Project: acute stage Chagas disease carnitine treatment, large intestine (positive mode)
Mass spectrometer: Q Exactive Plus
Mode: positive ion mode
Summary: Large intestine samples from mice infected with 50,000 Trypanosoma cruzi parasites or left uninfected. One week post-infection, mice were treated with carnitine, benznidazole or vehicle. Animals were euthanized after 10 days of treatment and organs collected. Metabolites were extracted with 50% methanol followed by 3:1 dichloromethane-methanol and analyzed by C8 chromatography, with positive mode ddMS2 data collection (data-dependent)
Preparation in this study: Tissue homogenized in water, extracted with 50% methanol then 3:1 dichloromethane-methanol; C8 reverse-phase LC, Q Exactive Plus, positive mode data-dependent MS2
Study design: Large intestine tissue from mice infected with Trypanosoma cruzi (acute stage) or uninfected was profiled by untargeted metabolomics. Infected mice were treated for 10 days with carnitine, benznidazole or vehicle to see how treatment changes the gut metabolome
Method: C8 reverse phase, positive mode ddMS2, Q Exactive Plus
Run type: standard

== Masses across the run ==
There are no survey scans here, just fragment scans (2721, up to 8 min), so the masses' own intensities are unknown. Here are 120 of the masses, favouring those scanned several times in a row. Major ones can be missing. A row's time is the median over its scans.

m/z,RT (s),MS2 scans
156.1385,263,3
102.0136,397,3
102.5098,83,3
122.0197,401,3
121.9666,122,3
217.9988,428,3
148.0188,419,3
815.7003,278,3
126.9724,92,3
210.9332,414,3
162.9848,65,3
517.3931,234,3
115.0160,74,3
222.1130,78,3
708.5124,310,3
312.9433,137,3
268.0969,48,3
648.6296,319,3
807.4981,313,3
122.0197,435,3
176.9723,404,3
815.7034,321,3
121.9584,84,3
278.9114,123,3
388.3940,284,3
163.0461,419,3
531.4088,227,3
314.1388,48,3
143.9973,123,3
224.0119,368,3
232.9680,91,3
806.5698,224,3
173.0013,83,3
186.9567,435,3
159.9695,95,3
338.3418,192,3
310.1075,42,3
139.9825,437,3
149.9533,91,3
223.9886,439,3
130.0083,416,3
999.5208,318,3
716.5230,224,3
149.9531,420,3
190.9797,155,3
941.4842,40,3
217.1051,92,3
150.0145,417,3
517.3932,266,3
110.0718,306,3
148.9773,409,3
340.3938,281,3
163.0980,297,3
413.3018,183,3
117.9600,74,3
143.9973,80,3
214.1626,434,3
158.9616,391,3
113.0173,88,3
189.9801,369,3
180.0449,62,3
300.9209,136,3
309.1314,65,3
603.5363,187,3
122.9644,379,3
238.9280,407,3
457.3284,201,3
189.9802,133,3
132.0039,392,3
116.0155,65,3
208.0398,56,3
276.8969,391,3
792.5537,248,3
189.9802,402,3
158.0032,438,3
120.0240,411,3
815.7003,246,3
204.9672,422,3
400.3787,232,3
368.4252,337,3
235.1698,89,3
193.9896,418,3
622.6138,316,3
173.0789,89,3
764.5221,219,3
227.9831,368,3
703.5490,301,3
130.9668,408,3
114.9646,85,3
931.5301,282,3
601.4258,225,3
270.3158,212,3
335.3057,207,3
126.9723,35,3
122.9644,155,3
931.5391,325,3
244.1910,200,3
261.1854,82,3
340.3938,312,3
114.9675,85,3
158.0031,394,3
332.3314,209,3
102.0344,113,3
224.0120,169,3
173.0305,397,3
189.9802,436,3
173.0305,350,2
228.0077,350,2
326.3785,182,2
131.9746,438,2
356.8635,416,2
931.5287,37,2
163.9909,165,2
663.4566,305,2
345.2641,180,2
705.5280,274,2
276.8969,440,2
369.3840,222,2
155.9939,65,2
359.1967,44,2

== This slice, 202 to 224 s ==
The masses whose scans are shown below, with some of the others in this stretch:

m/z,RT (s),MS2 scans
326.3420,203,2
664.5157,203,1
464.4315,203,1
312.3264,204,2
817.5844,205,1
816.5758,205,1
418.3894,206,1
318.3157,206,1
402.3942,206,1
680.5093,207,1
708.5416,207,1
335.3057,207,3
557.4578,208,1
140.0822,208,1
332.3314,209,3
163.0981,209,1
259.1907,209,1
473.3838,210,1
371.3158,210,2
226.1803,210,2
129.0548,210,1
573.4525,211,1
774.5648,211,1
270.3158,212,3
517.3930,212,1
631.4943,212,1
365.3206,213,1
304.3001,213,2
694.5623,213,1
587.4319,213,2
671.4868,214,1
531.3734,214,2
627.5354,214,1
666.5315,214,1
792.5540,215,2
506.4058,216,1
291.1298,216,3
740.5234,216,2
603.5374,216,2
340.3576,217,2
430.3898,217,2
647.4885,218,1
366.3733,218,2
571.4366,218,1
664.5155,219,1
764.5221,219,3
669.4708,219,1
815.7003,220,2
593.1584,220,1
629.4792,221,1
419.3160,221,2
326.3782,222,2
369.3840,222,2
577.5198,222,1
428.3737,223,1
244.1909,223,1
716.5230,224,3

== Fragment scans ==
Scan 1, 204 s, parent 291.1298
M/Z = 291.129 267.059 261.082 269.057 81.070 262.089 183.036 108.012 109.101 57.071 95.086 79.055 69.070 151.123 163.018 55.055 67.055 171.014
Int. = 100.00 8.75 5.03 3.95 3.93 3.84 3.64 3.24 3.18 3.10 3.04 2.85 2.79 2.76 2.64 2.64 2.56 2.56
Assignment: By mass alone: 151.123 C9H15N2+, 109.101 C8H13+, 81.070 C6H9+, 79.055 C6H7+, 69.070 C5H9+, 67.055 C5H7+, 57.071 C4H9+, 55.055 C4H7+. No formula scored well. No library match.

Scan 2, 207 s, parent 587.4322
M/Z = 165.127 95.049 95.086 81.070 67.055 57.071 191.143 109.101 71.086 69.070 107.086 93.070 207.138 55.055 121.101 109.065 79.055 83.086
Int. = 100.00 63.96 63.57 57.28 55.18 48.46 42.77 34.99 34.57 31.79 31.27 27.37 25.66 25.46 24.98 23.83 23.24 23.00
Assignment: Composition C36H59O6+; not identified further. Estimated probability 0.92.
Peak assignments:
- m/z 55.055 C4H7+
- m/z 57.071 C4H9+
- m/z 67.055 C5H7+
- m/z 69.070 C5H9+
- m/z 71.086 C5H11+
- m/z 79.055 C6H7+
- m/z 81.070 C6H9+
- m/z 83.086 C6H11+
- m/z 93.070 C7H9+
- m/z 95.049 C6H7O+
- m/z 95.086 C7H11+
- m/z 107.086 C8H11+
- m/z 109.065 C7H9O+
- m/z 109.101 C8H13+
- m/z 121.101 C9H13+
- m/z 165.127 C11H17O+
- m/z 191.143 C13H19O+
- m/z 207.138 C13H19O2+

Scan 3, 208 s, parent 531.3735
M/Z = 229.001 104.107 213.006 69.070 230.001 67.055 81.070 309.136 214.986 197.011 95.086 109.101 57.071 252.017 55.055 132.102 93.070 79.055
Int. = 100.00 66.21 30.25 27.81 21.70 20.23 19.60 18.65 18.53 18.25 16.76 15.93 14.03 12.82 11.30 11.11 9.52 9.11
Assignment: By mass alone: 109.101 C8H13+, 104.107 C5H14NO+, 95.086 C7H11+, 93.070 C7H9+, 81.070 C6H9+, 79.055 C6H7+, 69.070 C5H9+, 67.055 C5H7+, 57.071 C4H9+, 55.055 C4H7+. Possible markers: 104.107 (choline). No formula scored well. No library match.

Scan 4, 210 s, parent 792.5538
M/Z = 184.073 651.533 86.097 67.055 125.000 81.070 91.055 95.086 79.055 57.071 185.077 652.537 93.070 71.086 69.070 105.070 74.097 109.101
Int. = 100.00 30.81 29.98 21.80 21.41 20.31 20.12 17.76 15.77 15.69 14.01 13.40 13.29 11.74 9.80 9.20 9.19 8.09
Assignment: Ion formula probably C45H79NO8P+. Estimated probability 0.85. Likely class: Glycerophospholipids.
Peak assignments:
- m/z 57.071 C4H9+
- m/z 67.055 C5H7+
- m/z 69.070 C5H9+
- m/z 71.086 C5H11+
- m/z 74.097 C4H12N+
- m/z 79.055 C6H7+
- m/z 81.070 C6H9+
- m/z 86.097 C5H12N+
- m/z 91.055 C7H7+
- m/z 93.070 C7H9+
- m/z 95.086 C7H11+
- m/z 105.070 C8H9+
- m/z 109.101 C8H13+
- m/z 125.000 C2H6O4P+
- m/z 184.073 C5H15NO4P+

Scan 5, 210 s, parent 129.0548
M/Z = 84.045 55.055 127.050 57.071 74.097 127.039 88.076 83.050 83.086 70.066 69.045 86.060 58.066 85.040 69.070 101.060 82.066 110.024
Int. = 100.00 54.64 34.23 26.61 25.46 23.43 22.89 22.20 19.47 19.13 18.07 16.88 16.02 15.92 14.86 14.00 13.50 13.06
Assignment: Neutral losses: CO to 101.060, CH2O2 to 83.050, C2H2O3 to 55.055. By mass alone: 127.039 C6H7O3+, 101.060 C5H9O2+, 85.040 C3H5N2O+, 84.045 C4H6NO+, 83.050 C5H7O+, 69.070 C5H9+, 69.045 C3H5N2+, 57.071 C4H9+, 55.055 C4H7+. Possible markers: 84.045 (glutamate or glutamine fragment). No formula scored well. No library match.

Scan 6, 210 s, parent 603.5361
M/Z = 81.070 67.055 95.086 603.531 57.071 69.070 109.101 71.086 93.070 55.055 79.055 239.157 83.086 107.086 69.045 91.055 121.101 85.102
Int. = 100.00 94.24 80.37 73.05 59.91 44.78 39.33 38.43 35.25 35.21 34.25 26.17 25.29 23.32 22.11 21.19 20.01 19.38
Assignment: Tentative formulas, best first: C39H71O4+, score 0.85. Top candidate: [M+H]+ of C39H70O4. Assuming C39H71O4+: fragment formulas: 121.101 C9H13+, 109.101 C8H13+, 107.086 C8H11+, 95.086 C7H11+, 93.070 C7H9+, 91.055 C7H7+, 85.102 C6H13+, 83.086 C6H11+, 81.070 C6H9+, 79.055 C6H7+, 71.086 C5H11+, 69.070 C5H9+, 67.055 C5H7+, 57.071 C4H9+, 55.055 C4H7+. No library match.

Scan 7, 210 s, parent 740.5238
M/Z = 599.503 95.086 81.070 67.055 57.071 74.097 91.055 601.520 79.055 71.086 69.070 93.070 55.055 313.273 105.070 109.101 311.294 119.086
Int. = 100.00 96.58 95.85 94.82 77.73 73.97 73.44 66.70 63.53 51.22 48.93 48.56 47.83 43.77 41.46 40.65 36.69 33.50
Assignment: Composition C41H75NO8P+; not identified further. Estimated probability 0.99. Likely class: Glycerophospholipids.
Peak assignments:
- m/z 55.055 C4H7+
- m/z 57.071 C4H9+
- m/z 67.055 C5H7+
- m/z 69.070 C5H9+
- m/z 71.086 C5H11+
- m/z 74.097 C4H12N+
- m/z 79.055 C6H7+
- m/z 81.070 C6H9+
- m/z 91.055 C7H7+
- m/z 93.070 C7H9+
- m/z 95.086 C7H11+
- m/z 105.070 C8H9+
- m/z 109.101 C8H13+
- m/z 119.086 C9H11+
- m/z 599.503 C39H67O4+
- m/z 601.520 C39H69O4+

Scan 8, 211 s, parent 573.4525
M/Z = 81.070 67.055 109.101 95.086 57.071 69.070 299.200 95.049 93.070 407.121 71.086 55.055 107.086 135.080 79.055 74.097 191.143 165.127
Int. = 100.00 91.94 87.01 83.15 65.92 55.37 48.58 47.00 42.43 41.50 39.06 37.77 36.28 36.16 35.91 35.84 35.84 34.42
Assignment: Composition C36H61O5+; not identified further. Estimated probability 0.94.
Peak assignments:
- m/z 55.055 C4H7+
- m/z 57.071 C4H9+
- m/z 67.055 C5H7+
- m/z 69.070 C5H9+
- m/z 71.086 C5H11+
- m/z 79.055 C6H7+
- m/z 81.070 C6H9+
- m/z 93.070 C7H9+
- m/z 95.049 C6H7O+
- m/z 95.086 C7H11+
- m/z 107.086 C8H11+
- m/z 109.101 C8H13+
- m/z 135.080 C9H11O+
- m/z 165.127 C11H17O+
- m/z 191.143 C13H19O+
- m/z 299.200 C20H27O2+

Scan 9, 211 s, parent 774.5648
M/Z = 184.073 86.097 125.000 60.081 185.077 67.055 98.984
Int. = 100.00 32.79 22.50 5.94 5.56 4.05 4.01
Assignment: Composition C42H81NO9P+; not identified further. Estimated probability 0.95.
Peak assignments:
- m/z 60.081 C3H10N+
- m/z 67.055 C5H7+
- m/z 86.097 C5H12N+
- m/z 98.984 H4O4P+
- m/z 125.000 C2H6O4P+
- m/z 184.073 C5H15NO4P+

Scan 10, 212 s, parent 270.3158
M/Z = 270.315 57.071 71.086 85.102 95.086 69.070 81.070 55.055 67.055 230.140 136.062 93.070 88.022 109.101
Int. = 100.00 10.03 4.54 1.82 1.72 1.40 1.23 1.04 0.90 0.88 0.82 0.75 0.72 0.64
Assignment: Composition C18H40N+; not identified further. Estimated probability 1.00. Likely class: Organonitrogen compounds.
Peak assignments:
- m/z 55.055 C4H7+
- m/z 57.071 C4H9+
- m/z 69.070 C5H9+
- m/z 71.086 C5H11+
- m/z 85.102 C6H13+
- m/z 270.315 C18H40N+ precursor

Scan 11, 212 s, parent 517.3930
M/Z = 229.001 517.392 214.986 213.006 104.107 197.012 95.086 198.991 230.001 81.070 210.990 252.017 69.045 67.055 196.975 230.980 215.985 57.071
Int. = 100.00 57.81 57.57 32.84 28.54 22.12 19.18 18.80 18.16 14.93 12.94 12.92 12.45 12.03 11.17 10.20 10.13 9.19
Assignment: By mass alone: 104.107 C5H14NO+, 95.086 C7H11+, 81.070 C6H9+, 69.045 C3H5N2+, 67.055 C5H7+, 57.071 C4H9+. Possible markers: 104.107 (choline). No formula scored well. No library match.

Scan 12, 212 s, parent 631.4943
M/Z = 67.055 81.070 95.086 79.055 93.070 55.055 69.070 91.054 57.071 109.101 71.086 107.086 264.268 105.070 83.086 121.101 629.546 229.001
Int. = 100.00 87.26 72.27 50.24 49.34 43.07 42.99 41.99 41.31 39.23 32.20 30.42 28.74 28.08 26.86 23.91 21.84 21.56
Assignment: Level 4: C39H66O6 | [M+H]+.
Peak assignments:
- m/z 55.055 C4H7+
- m/z 57.071 C4H9+
- m/z 67.055 C5H7+
- m/z 69.070 C5H9+
- m/z 71.086 C5H11+
- m/z 79.055 C6H7+
- m/z 81.070 C6H9+
- m/z 83.086 C6H11+
- m/z 91.054 C7H7+
- m/z 93.070 C7H9+
- m/z 95.086 C7H11+
- m/z 105.070 C8H9+
- m/z 107.086 C8H11+
- m/z 109.101 C8H13+
- m/z 121.101 C9H13+

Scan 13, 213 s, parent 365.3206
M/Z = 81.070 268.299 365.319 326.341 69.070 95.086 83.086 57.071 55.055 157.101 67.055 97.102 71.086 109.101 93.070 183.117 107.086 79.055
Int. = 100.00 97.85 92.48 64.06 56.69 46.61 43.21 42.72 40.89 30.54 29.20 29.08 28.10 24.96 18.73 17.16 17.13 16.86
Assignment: Composition C27H41+; not identified further. This scan alone may not settle the call. Estimated probability 0.94.
Structure candidates for C27H44O2 [M+H-2H2O]+, most likely first:
- CC(C)=CCCC(C)C1CCC2C3C(O)C=C4CC(O)CCC4(C)C3CCC12C (0.07)
- cholesta-5,7-dien-3beta,25-diol, CC(CCCC(C)(C)O)C1CCC2C3=CC=C4CC(O)CCC4(C)C3CCC21C (0.03)
- none of these (0.90)
Peak assignments:
- m/z 55.055 C4H7+
- m/z 57.071 C4H9+
- m/z 67.055 C5H7+
- m/z 69.070 C5H9+
- m/z 71.086 C5H11+
- m/z 79.055 C6H7+
- m/z 81.070 C6H9+
- m/z 83.086 C6H11+
- m/z 93.070 C7H9+
- m/z 95.086 C7H11+
- m/z 97.102 C7H13+
- m/z 107.086 C8H11+
- m/z 109.101 C8H13+
- m/z 157.101 C12H13+
- m/z 183.117 C14H15+
- m/z 365.319 C27H41+ precursor

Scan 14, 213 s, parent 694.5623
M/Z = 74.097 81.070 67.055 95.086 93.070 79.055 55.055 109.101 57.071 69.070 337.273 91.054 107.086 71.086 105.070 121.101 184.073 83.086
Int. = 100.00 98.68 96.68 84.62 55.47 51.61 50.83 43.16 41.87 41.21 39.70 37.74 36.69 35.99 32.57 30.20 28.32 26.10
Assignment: Tentative formulas, best first: C41H76NO7+, score 0.87. Top candidate: [M+H]+ of C41H75NO7. Assuming C41H76NO7+: peaks explained: 337.273 C21H37O3+, 121.101 C9H13+, 109.101 C8H13+, 107.086 C8H11+, 105.070 C8H9+, 95.086 C7H11+, 93.070 C7H9+, 91.054 C7H7+, 83.086 C6H11+, 81.070 C6H9+, 79.055 C6H7+, 74.097 C4H12N+, 71.086 C5H11+, 69.070 C5H9+, 67.055 C5H7+, 57.071 C4H9+, 55.055 C4H7+. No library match.

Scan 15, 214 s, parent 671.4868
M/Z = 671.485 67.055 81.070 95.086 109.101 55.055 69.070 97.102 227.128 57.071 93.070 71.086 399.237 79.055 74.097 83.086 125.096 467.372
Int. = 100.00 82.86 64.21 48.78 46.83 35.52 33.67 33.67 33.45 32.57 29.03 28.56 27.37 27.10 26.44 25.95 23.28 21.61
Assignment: By mass alone: 109.101 C8H13+, 97.102 C7H13+, 95.086 C7H11+, 93.070 C7H9+, 83.086 C6H11+, 81.070 C6H9+, 79.055 C6H7+, 74.097 C4H12N+, 71.086 C5H11+, 69.070 C5H9+, 67.055 C5H7+, 57.071 C4H9+, 55.055 C4H7+. No formula scored well. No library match.

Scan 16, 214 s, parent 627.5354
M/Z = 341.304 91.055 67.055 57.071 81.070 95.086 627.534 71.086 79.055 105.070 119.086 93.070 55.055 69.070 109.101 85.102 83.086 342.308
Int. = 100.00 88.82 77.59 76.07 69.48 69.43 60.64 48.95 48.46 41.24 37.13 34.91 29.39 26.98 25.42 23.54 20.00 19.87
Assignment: Ion formula probably C41H71O4+. Estimated probability 0.51.
Peak assignments:
- m/z 55.055 C4H7+
- m/z 57.071 C4H9+
- m/z 67.055 C5H7+
- m/z 69.070 C5H9+
- m/z 71.086 C5H11+
- m/z 79.055 C6H7+
- m/z 81.070 C6H9+
- m/z 83.086 C6H11+
- m/z 85.102 C6H13+
- m/z 91.055 C7H7+
- m/z 93.070 C7H9+
- m/z 95.086 C7H11+
- m/z 105.070 C8H9+
- m/z 109.101 C8H13+
- m/z 119.086 C9H11+
- m/z 627.534 C41H71O4+ precursor

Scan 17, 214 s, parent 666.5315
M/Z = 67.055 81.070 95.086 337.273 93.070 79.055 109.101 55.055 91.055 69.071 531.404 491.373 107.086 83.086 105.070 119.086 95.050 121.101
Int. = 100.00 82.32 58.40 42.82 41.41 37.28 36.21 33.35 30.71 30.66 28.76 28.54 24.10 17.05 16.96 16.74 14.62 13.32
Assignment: By mass alone: 121.101 C9H13+, 119.086 C9H11+, 109.101 C8H13+, 107.086 C8H11+, 105.070 C8H9+, 95.086 C7H11+, 95.050 C6H7O+, 93.070 C7H9+, 91.055 C7H7+, 83.086 C6H11+, 81.070 C6H9+, 79.055 C6H7+, 69.071 C5H9+, 67.055 C5H7+, 55.055 C4H7+. Possible markers: 91.055 (benzyl or tropylium). No formula scored well. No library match.

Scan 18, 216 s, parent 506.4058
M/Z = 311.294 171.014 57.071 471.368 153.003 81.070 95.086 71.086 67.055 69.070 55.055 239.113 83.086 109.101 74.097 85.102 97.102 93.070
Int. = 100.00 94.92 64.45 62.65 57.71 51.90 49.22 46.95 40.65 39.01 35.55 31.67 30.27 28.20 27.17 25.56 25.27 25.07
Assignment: Ion formula probably C27H56NO7+. Estimated probability 0.57.
Peak assignments:
- m/z 55.055 C4H7+
- m/z 57.071 C4H9+
- m/z 67.055 C5H7+
- m/z 69.070 C5H9+
- m/z 71.086 C5H11+
- m/z 74.097 C4H12N+
- m/z 81.070 C6H9+
- m/z 83.086 C6H11+
- m/z 85.102 C6H13+
- m/z 93.070 C7H9+
- m/z 95.086 C7H11+
- m/z 97.102 C7H13+
- m/z 109.101 C8H13+
- m/z 239.113 C9H19O7+
- m/z 471.368 C27H51O6+ loss of H2O + NH3

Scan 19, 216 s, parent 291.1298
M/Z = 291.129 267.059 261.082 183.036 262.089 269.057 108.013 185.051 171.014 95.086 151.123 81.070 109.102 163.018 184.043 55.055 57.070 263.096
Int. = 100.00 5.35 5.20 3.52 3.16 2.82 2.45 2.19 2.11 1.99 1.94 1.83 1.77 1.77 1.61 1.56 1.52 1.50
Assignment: Composition C20H20P+; not identified further.

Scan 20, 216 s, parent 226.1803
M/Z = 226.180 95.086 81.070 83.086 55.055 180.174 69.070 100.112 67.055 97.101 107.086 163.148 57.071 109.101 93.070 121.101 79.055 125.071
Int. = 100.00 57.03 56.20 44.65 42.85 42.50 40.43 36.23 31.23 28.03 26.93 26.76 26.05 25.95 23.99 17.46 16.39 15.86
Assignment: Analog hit: FA 13:1;O2 | [M+H-H2O]+ | delta -0.9840 | +HN -O. Ion formula C13H24NO2+. Probably O replaced by NH (such as acid to amide); the site is not known. The formula is firmer than the structure.
Peak assignments:
- m/z 55.055 C4H7+
- m/z 57.071 C4H9+
- m/z 67.055 C5H7+
- m/z 69.070 C5H9+
- m/z 79.055 C6H7+
- m/z 81.070 C6H9+
- m/z 83.086 C6H11+
- m/z 93.070 C7H9+
- m/z 95.086 C7H11+
- m/z 97.101 C7H13+
- m/z 107.086 C8H11+
- m/z 109.101 C8H13+
- m/z 121.101 C9H13+
- m/z 163.148 C12H19+ loss of CH5NO2
- m/z 180.174 C12H22N+ loss of CH2O2
- m/z 226.180 C13H24NO2+ precursor

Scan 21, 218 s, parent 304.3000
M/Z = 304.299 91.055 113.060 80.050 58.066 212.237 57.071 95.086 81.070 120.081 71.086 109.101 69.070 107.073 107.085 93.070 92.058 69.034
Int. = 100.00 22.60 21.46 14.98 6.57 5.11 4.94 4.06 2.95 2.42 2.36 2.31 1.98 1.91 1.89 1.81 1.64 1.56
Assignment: Composition C21H38N+; not identified further. Estimated probability 1.00.
Peak assignments:
- m/z 57.071 C4H9+
- m/z 58.066 C3H8N+
- m/z 69.070 C5H9+
- m/z 71.086 C5H11+
- m/z 80.050 C5H6N+
- m/z 81.070 C6H9+
- m/z 91.055 C7H7+
- m/z 93.070 C7H9+
- m/z 95.086 C7H11+
- m/z 107.085 C8H11+
- m/z 109.101 C8H13+
- m/z 120.081 C8H10N+
- m/z 304.299 C21H38N+ precursor

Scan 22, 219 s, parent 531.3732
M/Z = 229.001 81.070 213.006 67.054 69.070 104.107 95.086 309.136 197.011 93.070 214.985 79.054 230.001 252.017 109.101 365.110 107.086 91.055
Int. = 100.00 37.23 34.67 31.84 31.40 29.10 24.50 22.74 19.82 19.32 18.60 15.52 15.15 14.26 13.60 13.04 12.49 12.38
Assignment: By mass alone: 109.101 C8H13+, 107.086 C8H11+, 104.107 C5H14NO+, 95.086 C7H11+, 93.070 C7H9+, 91.055 C7H7+, 81.070 C6H9+, 79.054 C6H7+, 69.070 C5H9+, 67.054 C5H7+. Possible markers: 104.107 (choline). No formula scored well. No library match.

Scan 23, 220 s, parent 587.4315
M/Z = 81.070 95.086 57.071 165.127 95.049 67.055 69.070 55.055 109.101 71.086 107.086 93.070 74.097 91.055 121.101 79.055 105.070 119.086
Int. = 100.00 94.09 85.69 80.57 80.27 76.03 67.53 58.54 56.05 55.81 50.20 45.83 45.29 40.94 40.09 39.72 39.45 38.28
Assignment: Composition C36H59O6+; not identified further. Estimated probability 0.92.
Peak assignments:
- m/z 55.055 C4H7+
- m/z 57.071 C4H9+
- m/z 67.055 C5H7+
- m/z 69.070 C5H9+
- m/z 71.086 C5H11+
- m/z 79.055 C6H7+
- m/z 81.070 C6H9+
- m/z 91.055 C7H7+
- m/z 93.070 C7H9+
- m/z 95.049 C6H7O+
- m/z 95.086 C7H11+
- m/z 105.070 C8H9+
- m/z 107.086 C8H11+
- m/z 109.101 C8H13+
- m/z 119.086 C9H11+
- m/z 121.101 C9H13+
- m/z 165.127 C11H17O+

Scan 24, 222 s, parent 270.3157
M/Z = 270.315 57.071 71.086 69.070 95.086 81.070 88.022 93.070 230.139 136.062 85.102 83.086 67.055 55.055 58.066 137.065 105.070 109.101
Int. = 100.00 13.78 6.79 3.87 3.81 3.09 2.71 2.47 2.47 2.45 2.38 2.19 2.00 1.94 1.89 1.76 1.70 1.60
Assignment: Composition C18H40N+; not identified further. Estimated probability 0.98.
Peak assignments:
- m/z 55.055 C4H7+
- m/z 57.071 C4H9+
- m/z 58.066 C3H8N+
- m/z 69.070 C5H9+
- m/z 71.086 C5H11+
- m/z 83.086 C6H11+
- m/z 85.102 C6H13+
- m/z 270.315 C18H40N+ precursor

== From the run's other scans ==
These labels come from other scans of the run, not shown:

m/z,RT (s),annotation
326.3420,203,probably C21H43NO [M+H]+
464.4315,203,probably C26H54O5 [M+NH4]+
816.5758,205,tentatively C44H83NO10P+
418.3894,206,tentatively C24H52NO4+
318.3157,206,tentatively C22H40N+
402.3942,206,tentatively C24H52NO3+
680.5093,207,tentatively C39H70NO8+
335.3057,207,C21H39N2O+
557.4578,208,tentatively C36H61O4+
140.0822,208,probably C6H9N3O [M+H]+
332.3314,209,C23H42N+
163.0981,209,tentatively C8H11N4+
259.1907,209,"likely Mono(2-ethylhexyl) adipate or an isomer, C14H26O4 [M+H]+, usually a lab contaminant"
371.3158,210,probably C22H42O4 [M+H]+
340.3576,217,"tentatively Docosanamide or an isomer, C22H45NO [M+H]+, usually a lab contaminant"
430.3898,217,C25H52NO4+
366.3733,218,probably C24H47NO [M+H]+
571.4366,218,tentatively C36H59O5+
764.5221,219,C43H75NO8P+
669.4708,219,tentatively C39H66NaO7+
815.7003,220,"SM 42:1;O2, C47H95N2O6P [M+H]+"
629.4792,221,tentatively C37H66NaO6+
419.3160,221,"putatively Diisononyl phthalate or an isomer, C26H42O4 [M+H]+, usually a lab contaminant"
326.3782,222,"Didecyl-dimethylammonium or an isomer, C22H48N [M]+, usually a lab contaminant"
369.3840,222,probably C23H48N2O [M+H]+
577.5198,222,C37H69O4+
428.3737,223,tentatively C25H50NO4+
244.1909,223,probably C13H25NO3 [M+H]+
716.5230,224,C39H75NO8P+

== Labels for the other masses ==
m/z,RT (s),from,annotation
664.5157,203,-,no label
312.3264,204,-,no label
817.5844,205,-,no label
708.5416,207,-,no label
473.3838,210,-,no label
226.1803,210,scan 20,C13H24NO2+
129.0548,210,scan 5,no label
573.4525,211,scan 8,C36H61O5+
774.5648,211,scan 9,C42H81NO9P+
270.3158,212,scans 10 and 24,C18H40N+
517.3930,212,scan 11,no label
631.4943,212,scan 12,probably C39H66O6 [M+H]+
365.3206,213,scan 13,probably C27H41+
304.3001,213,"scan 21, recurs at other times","C21H38N+ (perhaps background, or a peak's tail)"
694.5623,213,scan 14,no label
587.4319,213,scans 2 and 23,C36H59O6+
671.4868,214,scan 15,no label
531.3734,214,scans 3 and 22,no label
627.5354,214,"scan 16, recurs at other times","tentatively C41H71O4+ (perhaps background, or a peak's tail)"
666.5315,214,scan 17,no label
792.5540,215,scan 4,tentatively C45H79NO8P+
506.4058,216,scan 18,tentatively C27H56NO7+
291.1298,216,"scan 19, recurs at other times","probably C20H20P+ (perhaps background, or a peak's tail)"
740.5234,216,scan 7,C41H75NO8P+
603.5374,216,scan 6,no label
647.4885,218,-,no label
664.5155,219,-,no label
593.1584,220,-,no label